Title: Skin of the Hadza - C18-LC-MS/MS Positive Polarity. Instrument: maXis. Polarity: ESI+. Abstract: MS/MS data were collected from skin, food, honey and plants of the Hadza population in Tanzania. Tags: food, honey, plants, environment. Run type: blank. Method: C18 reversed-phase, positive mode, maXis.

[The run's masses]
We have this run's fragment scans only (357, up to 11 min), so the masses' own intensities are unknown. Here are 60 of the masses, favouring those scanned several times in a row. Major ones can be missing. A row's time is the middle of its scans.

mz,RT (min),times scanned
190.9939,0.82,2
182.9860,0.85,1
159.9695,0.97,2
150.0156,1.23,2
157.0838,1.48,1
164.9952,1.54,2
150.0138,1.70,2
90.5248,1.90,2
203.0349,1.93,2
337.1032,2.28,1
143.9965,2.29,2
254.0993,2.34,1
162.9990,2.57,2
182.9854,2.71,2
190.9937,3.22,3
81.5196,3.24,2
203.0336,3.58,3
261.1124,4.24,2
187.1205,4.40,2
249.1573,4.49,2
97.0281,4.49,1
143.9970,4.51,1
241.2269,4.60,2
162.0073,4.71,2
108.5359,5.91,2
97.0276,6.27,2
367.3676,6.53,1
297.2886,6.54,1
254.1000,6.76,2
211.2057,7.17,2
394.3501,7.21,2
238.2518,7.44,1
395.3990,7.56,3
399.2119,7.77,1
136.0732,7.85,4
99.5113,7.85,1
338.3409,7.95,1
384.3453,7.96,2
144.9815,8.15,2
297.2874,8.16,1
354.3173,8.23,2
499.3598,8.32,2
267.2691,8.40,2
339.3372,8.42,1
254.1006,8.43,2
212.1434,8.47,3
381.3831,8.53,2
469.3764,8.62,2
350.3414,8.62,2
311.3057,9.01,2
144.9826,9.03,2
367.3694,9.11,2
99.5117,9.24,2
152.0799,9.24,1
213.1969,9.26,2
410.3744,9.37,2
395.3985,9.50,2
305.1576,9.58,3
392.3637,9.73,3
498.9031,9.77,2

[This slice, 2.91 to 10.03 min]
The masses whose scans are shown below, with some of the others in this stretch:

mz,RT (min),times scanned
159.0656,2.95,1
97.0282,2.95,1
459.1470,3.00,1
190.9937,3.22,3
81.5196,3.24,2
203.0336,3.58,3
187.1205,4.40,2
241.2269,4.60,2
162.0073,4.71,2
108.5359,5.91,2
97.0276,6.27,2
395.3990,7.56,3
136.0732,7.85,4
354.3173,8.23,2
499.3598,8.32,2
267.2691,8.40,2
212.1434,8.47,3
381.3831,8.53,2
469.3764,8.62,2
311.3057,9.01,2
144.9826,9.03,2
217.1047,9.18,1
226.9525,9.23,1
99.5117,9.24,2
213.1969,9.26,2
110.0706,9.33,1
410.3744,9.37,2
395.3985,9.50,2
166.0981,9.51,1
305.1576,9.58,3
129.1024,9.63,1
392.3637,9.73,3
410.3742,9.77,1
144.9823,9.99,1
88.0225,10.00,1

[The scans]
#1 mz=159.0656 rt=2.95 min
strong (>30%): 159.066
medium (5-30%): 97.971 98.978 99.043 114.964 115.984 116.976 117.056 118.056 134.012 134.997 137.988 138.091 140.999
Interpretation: Tentative composition C7H11O4+. Some main peaks are unassigned, so the spectrum may be mixed.

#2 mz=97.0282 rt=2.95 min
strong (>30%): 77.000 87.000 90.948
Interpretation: Tentative composition C5H5O2+.

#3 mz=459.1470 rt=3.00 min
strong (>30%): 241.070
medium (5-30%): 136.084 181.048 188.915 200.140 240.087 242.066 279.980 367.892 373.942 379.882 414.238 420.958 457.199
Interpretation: Tentative composition C18H28NaO12+. Another ion of the same compound would help confirm this. Some main peaks are unassigned, so the spectrum may be mixed.

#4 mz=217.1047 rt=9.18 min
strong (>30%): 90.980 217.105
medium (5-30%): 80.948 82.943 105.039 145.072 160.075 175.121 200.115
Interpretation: Likely inorganic or metal-containing ion. A better scan would help confirm this.

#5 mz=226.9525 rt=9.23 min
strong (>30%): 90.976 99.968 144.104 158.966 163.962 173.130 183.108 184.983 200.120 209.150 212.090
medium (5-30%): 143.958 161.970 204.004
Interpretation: Likely salt cluster ion. A better scan would help confirm this.

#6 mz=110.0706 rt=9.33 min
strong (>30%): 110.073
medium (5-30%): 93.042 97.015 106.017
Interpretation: Tentative composition C5H8N3+. A better scan would help confirm this.

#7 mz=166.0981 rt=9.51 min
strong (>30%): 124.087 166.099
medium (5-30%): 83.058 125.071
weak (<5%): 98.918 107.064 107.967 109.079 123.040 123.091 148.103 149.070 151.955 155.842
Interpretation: C8H12N3O+; most likely C8H11N3O as [M+H]+. No structure assigned. A better scan would help confirm this.
Peak assignments: 166.099 precursor; 125.071 C6H9N2O+ (loss of C2H3N); 124.087 C6H10N3+ (loss of C2H2O); 123.091 C7H11N2+ (loss of HNCO)
Chance of each structure for C8H11N3O [M+H]+: N-(2,5-dimethylpyrimidin-4-yl)acetamide, CC(=O)Nc1nc(C)ncc1C (in silico): 0.08; CC(=O)Nc1cnc(C)nc1C (in silico): 0.04; CC(=O)Nc1nc(C)cnc1C (in silico): 0.03; something else: 0.85

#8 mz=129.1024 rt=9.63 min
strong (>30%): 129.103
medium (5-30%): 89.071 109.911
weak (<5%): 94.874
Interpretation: C6H13N2O+; most likely C6H12N2O as [M+H]+. No structure assigned.

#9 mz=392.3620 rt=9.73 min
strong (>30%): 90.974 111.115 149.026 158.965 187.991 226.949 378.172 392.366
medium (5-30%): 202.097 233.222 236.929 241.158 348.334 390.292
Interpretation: No annotation.

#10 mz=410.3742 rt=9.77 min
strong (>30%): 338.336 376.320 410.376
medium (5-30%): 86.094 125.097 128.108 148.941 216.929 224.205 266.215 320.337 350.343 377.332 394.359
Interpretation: By mass alone: 128.108 C7H14NO+.

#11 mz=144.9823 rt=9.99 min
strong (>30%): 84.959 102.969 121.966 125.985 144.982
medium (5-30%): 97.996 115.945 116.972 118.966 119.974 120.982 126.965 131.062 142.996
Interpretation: Likely inorganic or metal-containing ion. A better scan would help confirm this.

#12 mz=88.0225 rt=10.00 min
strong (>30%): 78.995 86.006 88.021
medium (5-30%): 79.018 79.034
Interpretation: Ion formula C3H6NS+; adduct and structure open. A better scan would help confirm this.

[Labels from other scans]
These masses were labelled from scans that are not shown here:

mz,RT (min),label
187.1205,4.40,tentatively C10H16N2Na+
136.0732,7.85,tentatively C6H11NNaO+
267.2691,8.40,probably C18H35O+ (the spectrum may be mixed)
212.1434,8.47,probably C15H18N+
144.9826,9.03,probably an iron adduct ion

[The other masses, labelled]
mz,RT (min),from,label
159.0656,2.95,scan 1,tentatively C7H11O4+ (the spectrum may be mixed)
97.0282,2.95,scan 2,tentatively C5H5O2+
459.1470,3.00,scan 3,tentatively C18H28NaO12+ (the spectrum may be mixed)
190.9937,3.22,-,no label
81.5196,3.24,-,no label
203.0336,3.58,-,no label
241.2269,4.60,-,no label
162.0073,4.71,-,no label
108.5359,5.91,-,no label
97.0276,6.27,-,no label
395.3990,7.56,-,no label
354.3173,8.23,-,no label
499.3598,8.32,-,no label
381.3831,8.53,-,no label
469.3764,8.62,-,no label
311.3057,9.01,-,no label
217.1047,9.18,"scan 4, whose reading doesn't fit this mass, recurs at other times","no label (perhaps background, or a peak's tail)"
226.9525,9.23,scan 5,probably a salt cluster ion
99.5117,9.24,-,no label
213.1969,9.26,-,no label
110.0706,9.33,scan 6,tentatively C5H8N3+
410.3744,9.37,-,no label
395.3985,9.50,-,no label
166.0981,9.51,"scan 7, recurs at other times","probably C8H11N3O [M+H]+ (perhaps background, or a peak's tail)"
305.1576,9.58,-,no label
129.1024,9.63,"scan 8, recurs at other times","probably C6H12N2O [M+H]+ (perhaps background, or a peak's tail)"
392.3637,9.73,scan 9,no label
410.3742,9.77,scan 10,no label
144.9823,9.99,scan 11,probably an inorganic or metal-containing ion
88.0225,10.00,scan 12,probably C3H6NS+